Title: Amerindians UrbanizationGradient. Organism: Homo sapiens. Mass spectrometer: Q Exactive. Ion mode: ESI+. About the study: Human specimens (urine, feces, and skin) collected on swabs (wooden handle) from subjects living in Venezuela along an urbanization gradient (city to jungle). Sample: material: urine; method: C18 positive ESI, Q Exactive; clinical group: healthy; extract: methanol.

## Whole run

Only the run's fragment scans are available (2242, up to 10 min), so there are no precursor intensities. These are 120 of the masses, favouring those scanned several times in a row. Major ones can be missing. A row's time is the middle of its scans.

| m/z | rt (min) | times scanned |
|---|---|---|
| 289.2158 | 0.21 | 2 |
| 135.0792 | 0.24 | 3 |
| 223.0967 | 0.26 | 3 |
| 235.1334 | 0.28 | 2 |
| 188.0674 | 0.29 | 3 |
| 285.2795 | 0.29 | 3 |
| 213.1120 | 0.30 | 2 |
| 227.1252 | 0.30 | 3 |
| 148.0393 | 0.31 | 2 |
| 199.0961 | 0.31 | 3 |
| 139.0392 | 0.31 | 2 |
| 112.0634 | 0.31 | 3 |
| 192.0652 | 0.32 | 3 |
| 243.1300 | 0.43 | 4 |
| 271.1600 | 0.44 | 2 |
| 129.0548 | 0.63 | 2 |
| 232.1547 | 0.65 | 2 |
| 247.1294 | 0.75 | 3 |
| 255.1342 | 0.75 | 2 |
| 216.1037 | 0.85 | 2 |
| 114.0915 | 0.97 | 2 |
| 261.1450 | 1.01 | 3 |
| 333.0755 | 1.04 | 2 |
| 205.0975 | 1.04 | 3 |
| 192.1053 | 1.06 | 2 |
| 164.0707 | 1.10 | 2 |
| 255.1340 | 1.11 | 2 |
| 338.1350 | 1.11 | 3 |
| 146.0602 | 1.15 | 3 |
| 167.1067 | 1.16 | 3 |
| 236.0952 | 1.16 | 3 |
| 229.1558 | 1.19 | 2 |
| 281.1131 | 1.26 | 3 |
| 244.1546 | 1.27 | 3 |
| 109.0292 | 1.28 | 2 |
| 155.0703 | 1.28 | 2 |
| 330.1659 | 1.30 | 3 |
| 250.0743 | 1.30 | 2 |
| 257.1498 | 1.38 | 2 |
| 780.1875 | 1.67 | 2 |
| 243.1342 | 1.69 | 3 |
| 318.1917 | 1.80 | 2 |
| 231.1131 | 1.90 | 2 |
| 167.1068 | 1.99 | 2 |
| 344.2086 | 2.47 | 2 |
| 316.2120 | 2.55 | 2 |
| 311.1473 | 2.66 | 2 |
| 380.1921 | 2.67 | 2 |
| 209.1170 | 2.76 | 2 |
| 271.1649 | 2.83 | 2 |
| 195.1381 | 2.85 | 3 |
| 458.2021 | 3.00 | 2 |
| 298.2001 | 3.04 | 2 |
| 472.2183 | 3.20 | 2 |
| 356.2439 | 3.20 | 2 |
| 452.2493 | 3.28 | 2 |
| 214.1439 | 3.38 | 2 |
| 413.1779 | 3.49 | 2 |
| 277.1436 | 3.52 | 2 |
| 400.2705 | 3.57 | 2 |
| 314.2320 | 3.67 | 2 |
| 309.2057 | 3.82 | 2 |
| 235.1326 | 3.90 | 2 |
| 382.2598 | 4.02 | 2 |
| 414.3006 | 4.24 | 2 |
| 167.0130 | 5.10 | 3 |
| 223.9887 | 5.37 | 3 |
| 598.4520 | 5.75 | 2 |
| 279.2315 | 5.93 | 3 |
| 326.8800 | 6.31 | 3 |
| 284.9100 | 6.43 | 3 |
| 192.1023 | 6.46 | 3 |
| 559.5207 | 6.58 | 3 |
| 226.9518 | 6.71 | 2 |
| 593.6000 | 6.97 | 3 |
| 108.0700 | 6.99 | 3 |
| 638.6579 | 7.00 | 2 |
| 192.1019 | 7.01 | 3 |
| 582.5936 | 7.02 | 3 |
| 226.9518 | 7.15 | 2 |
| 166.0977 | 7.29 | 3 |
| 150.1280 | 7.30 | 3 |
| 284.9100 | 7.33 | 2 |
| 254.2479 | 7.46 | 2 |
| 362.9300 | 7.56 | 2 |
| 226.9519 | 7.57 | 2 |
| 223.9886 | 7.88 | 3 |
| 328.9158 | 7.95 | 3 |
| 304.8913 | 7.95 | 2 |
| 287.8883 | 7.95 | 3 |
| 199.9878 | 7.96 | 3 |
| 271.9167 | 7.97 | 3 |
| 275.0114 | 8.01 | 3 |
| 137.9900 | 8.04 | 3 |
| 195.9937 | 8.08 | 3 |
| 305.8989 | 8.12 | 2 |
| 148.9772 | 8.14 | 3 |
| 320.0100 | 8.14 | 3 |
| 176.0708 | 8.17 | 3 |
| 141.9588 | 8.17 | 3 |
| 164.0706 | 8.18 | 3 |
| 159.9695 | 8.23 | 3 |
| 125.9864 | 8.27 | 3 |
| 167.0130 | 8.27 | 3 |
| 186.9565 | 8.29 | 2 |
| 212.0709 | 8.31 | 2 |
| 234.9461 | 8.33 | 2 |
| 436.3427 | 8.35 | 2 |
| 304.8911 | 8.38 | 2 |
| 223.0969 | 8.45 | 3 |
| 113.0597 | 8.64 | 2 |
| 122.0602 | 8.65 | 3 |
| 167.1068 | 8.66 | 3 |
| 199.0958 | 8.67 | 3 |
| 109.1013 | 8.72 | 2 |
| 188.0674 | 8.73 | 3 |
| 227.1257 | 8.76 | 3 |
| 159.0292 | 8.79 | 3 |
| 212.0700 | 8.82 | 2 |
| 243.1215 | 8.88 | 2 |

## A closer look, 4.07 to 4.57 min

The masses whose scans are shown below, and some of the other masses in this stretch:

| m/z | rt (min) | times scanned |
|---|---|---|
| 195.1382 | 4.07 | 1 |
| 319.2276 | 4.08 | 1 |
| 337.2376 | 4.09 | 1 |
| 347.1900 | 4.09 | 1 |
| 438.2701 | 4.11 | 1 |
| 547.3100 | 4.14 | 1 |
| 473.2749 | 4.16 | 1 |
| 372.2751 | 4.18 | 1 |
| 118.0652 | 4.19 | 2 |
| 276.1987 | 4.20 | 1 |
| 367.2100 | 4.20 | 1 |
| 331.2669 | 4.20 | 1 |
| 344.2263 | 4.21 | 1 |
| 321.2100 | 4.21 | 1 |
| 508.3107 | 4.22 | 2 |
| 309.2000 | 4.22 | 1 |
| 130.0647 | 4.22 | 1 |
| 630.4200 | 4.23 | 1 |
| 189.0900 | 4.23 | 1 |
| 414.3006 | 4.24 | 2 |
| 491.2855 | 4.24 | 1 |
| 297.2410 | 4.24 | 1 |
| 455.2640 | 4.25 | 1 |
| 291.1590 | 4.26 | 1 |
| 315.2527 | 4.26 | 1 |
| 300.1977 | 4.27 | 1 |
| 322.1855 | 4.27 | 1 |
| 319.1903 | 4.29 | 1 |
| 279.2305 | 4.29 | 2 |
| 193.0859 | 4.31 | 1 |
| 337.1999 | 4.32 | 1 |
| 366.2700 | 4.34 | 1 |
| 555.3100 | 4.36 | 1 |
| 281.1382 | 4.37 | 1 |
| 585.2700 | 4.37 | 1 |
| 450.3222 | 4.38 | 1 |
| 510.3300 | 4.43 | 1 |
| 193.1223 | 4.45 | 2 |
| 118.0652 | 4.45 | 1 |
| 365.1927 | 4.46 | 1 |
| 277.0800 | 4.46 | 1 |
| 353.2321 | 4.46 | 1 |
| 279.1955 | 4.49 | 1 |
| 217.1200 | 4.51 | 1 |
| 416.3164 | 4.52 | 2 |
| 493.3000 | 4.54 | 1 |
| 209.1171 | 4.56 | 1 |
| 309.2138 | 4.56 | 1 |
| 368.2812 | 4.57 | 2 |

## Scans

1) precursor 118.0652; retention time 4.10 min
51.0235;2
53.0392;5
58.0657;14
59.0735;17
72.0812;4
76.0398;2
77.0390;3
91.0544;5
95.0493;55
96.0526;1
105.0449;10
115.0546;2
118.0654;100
Composition C8H8N+; not identified further.

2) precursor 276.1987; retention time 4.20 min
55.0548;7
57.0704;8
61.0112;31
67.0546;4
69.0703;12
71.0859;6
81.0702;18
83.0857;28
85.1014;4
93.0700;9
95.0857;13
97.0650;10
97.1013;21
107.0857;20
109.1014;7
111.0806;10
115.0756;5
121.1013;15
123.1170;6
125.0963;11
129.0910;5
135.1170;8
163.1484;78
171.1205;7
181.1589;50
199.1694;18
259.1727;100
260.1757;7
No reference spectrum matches. Ranked ion formulas (unconfirmed): C14H30NO2S+, score 0.77. If right, neutral C14H29NO2S, [M+H]+. If C14H30NO2S+: fragment formulas: 259.1727 C14H27O2S+, 199.1694 C12H23O2+, 181.1589 C12H21O+, 171.1205 C10H19S+, 163.1484 C12H19+, 135.1170 C10H15+, 129.0910 C7H13O2+, 125.0963 C8H13O+, 123.1170 C9H15+, 121.1013 C9H13+, 115.0756 C6H11O2+, 111.0806 C7H11O+, 109.1014 C8H13+, 107.0857 C8H11+, 97.1013 C7H13+, 97.0650 C6H9O+, 95.0857 C7H11+, 93.0700 C7H9+, 85.1014 C6H13+, 83.0857 C6H11+, 81.0702 C6H9+, 71.0859 C5H11+, 69.0703 C5H9+, 67.0546 C5H7+, 61.0112 C2H5S+, 57.0704 C4H9+, 55.0548 C4H7+. Precursor loses NH3 to 259.1727.

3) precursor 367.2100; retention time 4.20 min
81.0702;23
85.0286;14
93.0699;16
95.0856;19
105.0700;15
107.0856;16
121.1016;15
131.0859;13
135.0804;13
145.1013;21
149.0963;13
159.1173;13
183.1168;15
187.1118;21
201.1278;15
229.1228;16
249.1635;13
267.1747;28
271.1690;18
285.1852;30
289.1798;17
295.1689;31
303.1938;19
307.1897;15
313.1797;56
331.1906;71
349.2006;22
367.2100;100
C20H31O6+; most likely C20H30O6 as [M+H]+. No structure assigned. A better scan would help confirm this.
Annotated peaks: 81.0702: C6H9+; 85.0286: C4H5O2+; 93.0699: C7H9+; 95.0856: C7H11+; 105.0700: C8H9+; 107.0856: C8H11+; 121.1016: C9H13+; 131.0859: C10H11+; 135.0804: C9H11O+; 145.1013: C11H13+; 149.0963: C10H13O+; 159.1173: C12H15+; 183.1168: C14H15+; 187.1118: C13H15O+; 201.1278: C14H17O+; 249.1635: C19H21+; 267.1747: C19H23O+; 271.1690: C18H23O2+; 285.1852: C19H25O2+; 289.1798: C18H25O3+ loss of C2H6O3; 295.1689: C20H23O2+; 307.1897: C18H27O4+ loss of C2H4O2; 313.1797: C20H25O3+ loss of 3 H2O; 331.1906: C20H27O4+ loss of 2 H2O; 349.2006: C20H29O5+ loss of H2O; 367.2100: precursor

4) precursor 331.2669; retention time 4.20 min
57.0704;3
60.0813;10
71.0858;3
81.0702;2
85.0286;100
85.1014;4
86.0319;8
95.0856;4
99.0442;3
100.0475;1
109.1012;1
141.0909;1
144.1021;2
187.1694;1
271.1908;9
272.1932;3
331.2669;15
Best ion formula, uncertain: C18H36NO4+. Likely class: Fatty Acyls. What was isolated is the M+1 isotope of that ion.

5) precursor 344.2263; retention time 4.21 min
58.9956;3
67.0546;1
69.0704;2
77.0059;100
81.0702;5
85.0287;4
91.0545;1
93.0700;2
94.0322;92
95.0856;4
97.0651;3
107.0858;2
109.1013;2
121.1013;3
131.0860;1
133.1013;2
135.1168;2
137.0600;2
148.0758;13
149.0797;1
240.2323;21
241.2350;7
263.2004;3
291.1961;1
Best ion formula, uncertain: C18H34NO3S+. A better scan would help confirm this.
Annotated peaks: 77.0059: C2H5OS+; 81.0702: C6H9+; 94.0322: C2H8NOS+; 148.0758: C9H10NO+; 240.2323: C15H30NO+

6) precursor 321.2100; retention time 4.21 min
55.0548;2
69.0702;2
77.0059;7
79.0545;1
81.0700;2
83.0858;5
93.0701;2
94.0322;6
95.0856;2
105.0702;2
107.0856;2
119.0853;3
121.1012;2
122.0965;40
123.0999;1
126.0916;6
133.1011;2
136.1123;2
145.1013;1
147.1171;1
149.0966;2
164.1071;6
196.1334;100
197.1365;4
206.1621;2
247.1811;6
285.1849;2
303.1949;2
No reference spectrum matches. Formula: undetermined. By mass alone: 122.0965 C8H12N+, 83.0858 C6H11+.

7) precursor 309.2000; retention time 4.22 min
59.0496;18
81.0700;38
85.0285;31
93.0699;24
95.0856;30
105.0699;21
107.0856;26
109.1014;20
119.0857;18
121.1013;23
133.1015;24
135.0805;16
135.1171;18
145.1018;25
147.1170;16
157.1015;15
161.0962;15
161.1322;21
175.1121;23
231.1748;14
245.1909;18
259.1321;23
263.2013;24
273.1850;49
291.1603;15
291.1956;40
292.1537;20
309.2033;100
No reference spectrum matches. Formula: undetermined. By mass alone: 161.1322 C12H17+, 147.1170 C11H15+, 145.1018 C11H13+, 135.1171 C10H15+, 133.1015 C10H13+, 121.1013 C9H13+, 119.0857 C9H11+, 109.1014 C8H13+, 107.0856 C8H11+, 105.0699 C8H9+, 95.0856 C7H11+, 93.0699 C7H9+, 85.0285 C4H5O2+, 81.0700 C6H9+, 59.0496 C3H7O+.

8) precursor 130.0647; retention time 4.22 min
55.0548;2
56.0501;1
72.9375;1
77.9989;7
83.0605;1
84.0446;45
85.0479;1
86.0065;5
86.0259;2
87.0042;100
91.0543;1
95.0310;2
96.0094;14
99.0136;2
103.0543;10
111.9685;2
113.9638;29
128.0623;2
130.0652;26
Best ion formula, uncertain: C9H8N+. Possibly formed in the source. Some main peaks are unassigned, so the spectrum may be mixed.

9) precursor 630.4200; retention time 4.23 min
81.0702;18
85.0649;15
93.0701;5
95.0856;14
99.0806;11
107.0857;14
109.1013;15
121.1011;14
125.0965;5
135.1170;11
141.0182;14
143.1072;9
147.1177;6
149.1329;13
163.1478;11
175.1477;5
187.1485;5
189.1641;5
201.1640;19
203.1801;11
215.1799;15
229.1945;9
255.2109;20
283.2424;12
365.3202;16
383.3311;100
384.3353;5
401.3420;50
C33H60NO10+; most likely C33H56O10 as [M+NH4]+. No structure assigned.
Annotated peaks: 81.0702: C6H9+; 85.0649: C5H9O+; 93.0701: C7H9+; 95.0856: C7H11+; 99.0806: C6H11O+; 107.0857: C8H11+; 109.1013: C8H13+; 121.1011: C9H13+; 125.0965: C8H13O+; 135.1170: C10H15+; 141.0182: C6H5O4+; 143.1072: C8H15O2+; 147.1177: C11H15+; 149.1329: C11H17+; 163.1478: C12H19+; 175.1477: C13H19+; 187.1485: C14H19+; 189.1641: C14H21+; 201.1640: C15H21+; 203.1801: C15H23+; 215.1799: C16H23+; 229.1945: C17H25+; 255.2109: C19H27+; 283.2424: C21H31+; 401.3420: C27H45O2+

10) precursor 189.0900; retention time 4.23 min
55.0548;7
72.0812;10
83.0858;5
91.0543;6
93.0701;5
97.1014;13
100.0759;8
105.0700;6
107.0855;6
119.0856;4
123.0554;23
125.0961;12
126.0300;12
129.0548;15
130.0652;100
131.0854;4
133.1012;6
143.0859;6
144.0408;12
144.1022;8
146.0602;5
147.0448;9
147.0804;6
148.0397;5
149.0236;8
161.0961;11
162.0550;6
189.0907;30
Best ion formula, uncertain: C12H13O2+. A better scan would help confirm this. Some main peaks are unassigned, so the spectrum may be mixed.

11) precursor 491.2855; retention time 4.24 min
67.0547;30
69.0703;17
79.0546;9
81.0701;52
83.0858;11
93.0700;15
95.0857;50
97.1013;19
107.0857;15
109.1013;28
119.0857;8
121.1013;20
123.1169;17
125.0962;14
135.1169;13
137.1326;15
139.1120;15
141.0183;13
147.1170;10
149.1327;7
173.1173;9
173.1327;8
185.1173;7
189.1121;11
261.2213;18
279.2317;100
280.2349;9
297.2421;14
C24H43O10+; most likely C24H42O10 as [M+H]+. No structure assigned.
Possible structures for C24H42O10 [M+H]+ (probability): 9-Hydroxy-10-O-glucuronoside-12Z-octadecenoate, CCCCCC=CCC(OC1OC(C(=O)O)C(O)C(O)C1O)C(O)CCCCCCCC(=O)O 0.10; 12-Hydroxy-13-O-glucuronoside-octadec-9Z-enoate, CCCCCC(O)C(CC=CCCCCCCCC(=O)O)OC1OC(C(=O)O)C(O)C(O)C1O 0.08; 12-O-Glucuronoside-13-hydroxyoctadec-9Z-enoate, CCCCCC(OC1OC(C(=O)O)C(O)C(O)C1O)C(O)CC=CCCCCCCCC(=O)O 0.08; not listed 0.74
Annotated peaks: 67.0547: C5H7+; 69.0703: C5H9+; 79.0546: C6H7+; 81.0701: C6H9+; 83.0858: C6H11+; 93.0700: C7H9+; 95.0857: C7H11+; 97.1013: C7H13+; 107.0857: C8H11+; 109.1013: C8H13+; 119.0857: C9H11+; 121.1013: C9H13+; 123.1169: C9H15+; 125.0962: C8H13O+; 135.1169: C10H15+; 137.1326: C10H17+; 139.1120: C9H15O+; 141.0183: C6H5O4+; 147.1170: C11H15+; 149.1327: C11H17+; 173.1173: C9H17O3+; 173.1327: C13H17+; 185.1173: C10H17O3+; 189.1121: C9H17O4+; 261.2213: C18H29O+; 279.2317: C18H31O2+; 297.2421: C18H33O3+

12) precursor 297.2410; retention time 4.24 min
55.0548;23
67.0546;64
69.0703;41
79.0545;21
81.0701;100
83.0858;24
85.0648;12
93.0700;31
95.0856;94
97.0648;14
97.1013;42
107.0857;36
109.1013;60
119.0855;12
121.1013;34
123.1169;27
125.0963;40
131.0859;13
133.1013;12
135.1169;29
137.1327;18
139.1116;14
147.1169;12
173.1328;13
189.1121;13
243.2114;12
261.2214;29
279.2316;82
Composition C18H33O3+; not identified further. A better scan would help confirm this.
Annotated peaks: 55.0548: C4H7+; 67.0546: C5H7+; 69.0703: C5H9+; 79.0545: C6H7+; 81.0701: C6H9+; 83.0858: C6H11+; 85.0648: C5H9O+; 93.0700: C7H9+; 95.0856: C7H11+; 97.0648: C6H9O+; 97.1013: C7H13+; 107.0857: C8H11+; 109.1013: C8H13+; 119.0855: C9H11+; 121.1013: C9H13+; 123.1169: C9H15+; 125.0963: C8H13O+; 131.0859: C10H11+; 133.1013: C10H13+; 135.1169: C10H15+; 137.1327: C10H17+; 139.1116: C9H15O+; 147.1169: C11H15+; 243.2114: C18H27+ loss of 3 H2O; 261.2214: C18H29O+ loss of 2 H2O; 279.2316: C18H31O2+ loss of H2O

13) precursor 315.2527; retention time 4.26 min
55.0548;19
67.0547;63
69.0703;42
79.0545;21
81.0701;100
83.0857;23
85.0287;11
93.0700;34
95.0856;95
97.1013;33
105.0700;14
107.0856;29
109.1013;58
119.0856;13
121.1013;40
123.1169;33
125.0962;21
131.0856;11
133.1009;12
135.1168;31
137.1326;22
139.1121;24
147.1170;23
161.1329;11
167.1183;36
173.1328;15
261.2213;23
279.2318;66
Tentatively the lipid FA 18:1;O2 (C18H34O4, [M+H]+).
Annotated peaks: 55.0548: C4H7+; 67.0547: C5H7+; 69.0703: C5H9+; 79.0545: C6H7+; 81.0701: C6H9+; 83.0857: C6H11+; 85.0287: C4H5O2+; 93.0700: C7H9+; 95.0856: C7H11+; 97.1013: C7H13+; 105.0700: C8H9+; 107.0856: C8H11+; 109.1013: C8H13+; 119.0856: C9H11+; 121.1013: C9H13+; 123.1169: C9H15+; 125.0962: C8H13O+; 131.0856: C10H11+; 133.1009: C10H13+; 135.1168: C10H15+; 137.1326: C10H17+; 139.1121: C9H15O+; 147.1170: C11H15+; 161.1329: C12H17+; 173.1328: C13H17+; 261.2213: C18H29O+ loss of 3 H2O; 279.2318: C18H31O2+ loss of 2 H2O

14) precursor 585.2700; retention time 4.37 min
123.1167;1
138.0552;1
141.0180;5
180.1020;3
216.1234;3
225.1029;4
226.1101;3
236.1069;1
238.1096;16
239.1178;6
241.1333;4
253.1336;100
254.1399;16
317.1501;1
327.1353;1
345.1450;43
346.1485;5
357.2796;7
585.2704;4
C33H37N4O6+; most likely C33H36N4O6 as [M+H]+. No structure assigned. Likely class: Tetrapyrroles and derivatives.
Possible structures for C33H36N4O6 [M+H]+ (probability): C=CC1=C(C)C(=Cc2[nH]c(Cc3[nH]c(C=C4NC(=O)C(C)=C4CCC(=O)O)c(CCC(=O)O)c3C)c(C)c2C=C)NC1=O 0.14; C=CC1=C(C)C(=O)NC1=Cc1[nH]c(Cc2[nH]c(C=C3NC(=O)C(C)=C3CCC(=O)O)c(CCC(=O)O)c2C)c(C=C)c1C 0.07; C=C=c1c(C)c(O)[nH]c1=Cc1[nH]c(Cc2[nH]c(C=c3[nH]c(O)c(C)c3=CCC(=O)O)c(CCC(=O)O)c2C)c(C)c1C=C 0.04; not listed 0.75
Annotated peaks: 141.0180: C6H5O4+; 225.1029: C14H13N2O+; 238.1096: C15H14N2O+•; 239.1178: C15H15N2O+; 253.1336: C16H17N2O+; 345.1450: C18H21N2O5+; 585.2704: precursor

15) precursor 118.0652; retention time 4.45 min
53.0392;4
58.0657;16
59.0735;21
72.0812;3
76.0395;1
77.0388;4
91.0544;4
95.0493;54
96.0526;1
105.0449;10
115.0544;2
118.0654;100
Composition C8H8N+; not identified further.

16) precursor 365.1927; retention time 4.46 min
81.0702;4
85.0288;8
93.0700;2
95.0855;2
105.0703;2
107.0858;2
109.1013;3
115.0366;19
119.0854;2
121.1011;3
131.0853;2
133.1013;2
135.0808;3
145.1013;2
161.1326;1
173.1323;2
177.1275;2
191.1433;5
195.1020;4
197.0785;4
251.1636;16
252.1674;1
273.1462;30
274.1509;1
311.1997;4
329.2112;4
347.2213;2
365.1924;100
Best ion formula, uncertain: C18H30NaO6+.
Annotated peaks: 81.0702: C6H9+; 85.0288: C4H5O2+; 93.0700: C7H9+; 95.0855: C7H11+; 105.0703: C8H9+; 107.0858: C8H11+; 109.1013: C8H13+; 115.0366: C3H8NaO3+; 119.0854: C9H11+; 121.1011: C9H13+; 131.0853: C10H11+; 133.1013: C10H13+; 135.0808: C9H11O+; 145.1013: C11H13+; 161.1326: C12H17+; 173.1323: C13H17+; 177.1275: C12H17O+; 191.1433: C13H19O+; 195.1020: C11H15O3+; 197.0785: C8H14NaO4+; 273.1462: C15H22NaO3+ loss of C3H8O3; 365.1924: precursor

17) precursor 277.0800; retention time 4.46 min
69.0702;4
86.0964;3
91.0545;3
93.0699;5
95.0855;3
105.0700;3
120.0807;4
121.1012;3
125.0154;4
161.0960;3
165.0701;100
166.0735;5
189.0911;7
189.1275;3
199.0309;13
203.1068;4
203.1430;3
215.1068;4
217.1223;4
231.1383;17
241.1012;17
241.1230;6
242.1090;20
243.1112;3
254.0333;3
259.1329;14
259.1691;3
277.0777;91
[M+H-H2O]+ of C19H15ClO; best candidate, uncertain: (2-Chlorophenyl)diphenylmethanol, OC(c1ccccc1)(c1ccccc1)c1ccccc1Cl.
Possible structures (probability): (2-Chlorophenyl)diphenylmethanol, OC(c1ccccc1)(c1ccccc1)c1ccccc1Cl as [M+H-H2O]+ 0.65; (4-chlorophenyl)-diphenylmethanol, OC(c1ccccc1)(c1ccccc1)c1ccc(Cl)cc1 as [M+H-H2O]+ 0.07; 9-(2-chlorophenyl)-9H-fluorene, Clc1ccccc1C1c2ccccc2-c2ccccc21 as [M+H]+ 0.07; not listed 0.21
Annotated peaks: 93.0699: C7H9+; 165.0701: C13H9+; 199.0309: C13H8Cl+ loss of C6H6; 241.1012: C19H13+ loss of HCl; 242.1090: C19H14+•; 277.0777: precursor

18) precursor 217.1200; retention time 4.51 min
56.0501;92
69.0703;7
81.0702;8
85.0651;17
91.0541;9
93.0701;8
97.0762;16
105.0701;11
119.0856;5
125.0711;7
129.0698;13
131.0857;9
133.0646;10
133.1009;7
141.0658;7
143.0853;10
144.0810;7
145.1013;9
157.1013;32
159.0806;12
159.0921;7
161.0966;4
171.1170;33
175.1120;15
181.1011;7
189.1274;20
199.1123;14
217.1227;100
C14H17O2+; most likely C14H16O2 as [M+H]+. No structure assigned.
Annotated peaks: 69.0703: C5H9+; 81.0702: C6H9+; 85.0651: C5H9O+; 91.0541: C7H7+; 93.0701: C7H9+; 105.0701: C8H9+; 119.0856: C9H11+ loss of C5H6O2; 129.0698: C10H9+ loss of C4H8O2; 131.0857: C10H11+ loss of C4H6O2; 133.0646: C9H9O+ loss of C5H8O; 133.1009: C10H13+ loss of C4H4O2; 143.0853: C11H11+ loss of C3H6O2; 145.1013: C11H13+ loss of C3H4O2; 157.1013: C12H13+ loss of C2H4O2; 159.0806: C11H11O+ loss of C3H6O; 161.0966: C11H13O+ loss of C3H4O; 171.1170: C13H15+ loss of CH2O2; 175.1120: C12H15O+ loss of C2H2O; 181.1011: C14H13+ loss of 2 H2O; 189.1274: C13H17O+ loss of CO; 199.1123: C14H15O+ loss of H2O; 217.1227: precursor

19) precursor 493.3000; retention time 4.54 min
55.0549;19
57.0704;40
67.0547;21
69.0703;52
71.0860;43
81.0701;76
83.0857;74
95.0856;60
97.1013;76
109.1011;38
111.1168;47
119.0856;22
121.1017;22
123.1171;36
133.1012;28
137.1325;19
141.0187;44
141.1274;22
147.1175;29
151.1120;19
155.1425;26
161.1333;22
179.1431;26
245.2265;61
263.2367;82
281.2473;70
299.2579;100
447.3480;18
C24H45O10+; most likely C24H44O10 as [M+H]+. No structure assigned.
Annotated peaks: 55.0549: C4H7+; 57.0704: C4H9+; 67.0547: C5H7+; 69.0703: C5H9+; 71.0860: C5H11+; 81.0701: C6H9+; 83.0857: C6H11+; 95.0856: C7H11+; 97.1013: C7H13+; 109.1011: C8H13+; 111.1168: C8H15+; 119.0856: C9H11+; 121.1017: C9H13+; 123.1171: C9H15+; 133.1012: C10H13+; 137.1325: C10H17+; 141.0187: C6H5O4+; 141.1274: C9H17O+; 147.1175: C11H15+; 151.1120: C10H15O+; 155.1425: C10H19O+; 161.1333: C12H17+; 179.1431: C12H19O+; 245.2265: C18H29+; 263.2367: C18H31O+; 281.2473: C18H33O2+; 299.2579: C18H35O3+

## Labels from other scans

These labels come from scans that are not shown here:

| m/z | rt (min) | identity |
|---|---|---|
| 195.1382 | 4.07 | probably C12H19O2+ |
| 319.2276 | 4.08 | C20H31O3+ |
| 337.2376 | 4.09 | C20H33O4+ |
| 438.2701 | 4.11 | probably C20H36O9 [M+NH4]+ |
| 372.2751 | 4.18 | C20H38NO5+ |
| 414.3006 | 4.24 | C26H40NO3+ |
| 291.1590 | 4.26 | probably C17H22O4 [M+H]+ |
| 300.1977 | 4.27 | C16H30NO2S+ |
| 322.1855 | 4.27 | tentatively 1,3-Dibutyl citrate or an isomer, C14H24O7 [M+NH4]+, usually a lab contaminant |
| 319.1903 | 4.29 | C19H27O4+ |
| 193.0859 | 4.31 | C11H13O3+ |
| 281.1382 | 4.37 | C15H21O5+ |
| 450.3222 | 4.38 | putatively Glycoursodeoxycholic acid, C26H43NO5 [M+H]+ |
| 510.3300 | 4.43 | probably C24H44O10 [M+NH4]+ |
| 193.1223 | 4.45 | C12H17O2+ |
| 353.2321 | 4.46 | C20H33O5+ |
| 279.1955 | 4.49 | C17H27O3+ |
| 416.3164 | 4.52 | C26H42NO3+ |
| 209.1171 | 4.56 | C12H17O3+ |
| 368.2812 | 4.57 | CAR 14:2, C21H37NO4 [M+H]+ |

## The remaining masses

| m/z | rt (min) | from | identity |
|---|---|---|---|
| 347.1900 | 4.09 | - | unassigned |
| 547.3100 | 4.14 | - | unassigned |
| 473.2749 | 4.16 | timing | probably [M+H-H2O]+ of the molecule that gives 491.2855 (C24H42O10) |
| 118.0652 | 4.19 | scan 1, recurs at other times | probably C8H8N+ (perhaps background, or a peak's tail) |
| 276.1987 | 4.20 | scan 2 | unassigned |
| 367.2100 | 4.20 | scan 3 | probably C20H30O6 [M+H]+ |
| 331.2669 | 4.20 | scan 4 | perhaps an isotope peak of C18H36NO4+ |
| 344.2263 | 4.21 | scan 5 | tentatively C18H34NO3S+ |
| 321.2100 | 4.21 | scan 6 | unassigned |
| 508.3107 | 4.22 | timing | probably [M+NH4]+ of the molecule that gives 491.2855 (C24H42O10) |
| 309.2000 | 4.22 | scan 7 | unassigned |
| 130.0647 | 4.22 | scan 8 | tentatively C9H8N+ (the spectrum may be mixed) |
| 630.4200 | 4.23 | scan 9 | probably C33H56O10 [M+NH4]+ |
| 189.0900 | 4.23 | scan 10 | tentatively C12H13O2+ (the spectrum may be mixed) |
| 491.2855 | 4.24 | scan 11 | probably C24H42O10 [M+H]+ |
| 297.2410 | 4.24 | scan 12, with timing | probably [M+H-H2O]+ of the molecule that gives 315.2527 (tentatively FA 18:1;O2) |
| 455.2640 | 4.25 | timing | probably [M+H-2H2O]+ of the molecule that gives 491.2855 (C24H42O10) |
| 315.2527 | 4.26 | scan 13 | tentatively FA 18:1;O2, C18H34O4 [M+H]+ |
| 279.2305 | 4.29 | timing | probably [M+H-2H2O]+ of the molecule that gives 315.2527 (tentatively FA 18:1;O2) |
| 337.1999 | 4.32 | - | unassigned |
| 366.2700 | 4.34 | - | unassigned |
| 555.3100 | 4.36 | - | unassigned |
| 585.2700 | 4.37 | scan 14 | probably C33H36N4O6 [M+H]+ |
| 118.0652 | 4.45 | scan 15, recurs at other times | probably C8H8N+ (perhaps background, or a peak's tail) |
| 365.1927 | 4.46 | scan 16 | tentatively C18H30NaO6+ |
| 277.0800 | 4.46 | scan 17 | tentatively (2-Chlorophenyl)diphenylmethanol, C19H15ClO [M+H-H2O]+ |
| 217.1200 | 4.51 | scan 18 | probably C14H16O2 [M+H]+ |
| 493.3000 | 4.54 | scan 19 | probably C24H44O10 [M+H]+ |
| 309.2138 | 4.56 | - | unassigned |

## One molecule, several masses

- At 4.24 min, 4 masses probably come from one molecule, C24H42O10: 491.2855 [M+H]+, 508.3107 [M+NH4]+, 473.2749 [M+H-H2O]+ and 455.2640 [M+H-2H2O]+.
- At 4.26 min, 3 masses probably come from one molecule, tentatively FA 18:1;O2 (C18H34O4): 315.2527 [M+H]+, 297.2410 [M+H-H2O]+ and 279.2305 [M+H-2H2O]+.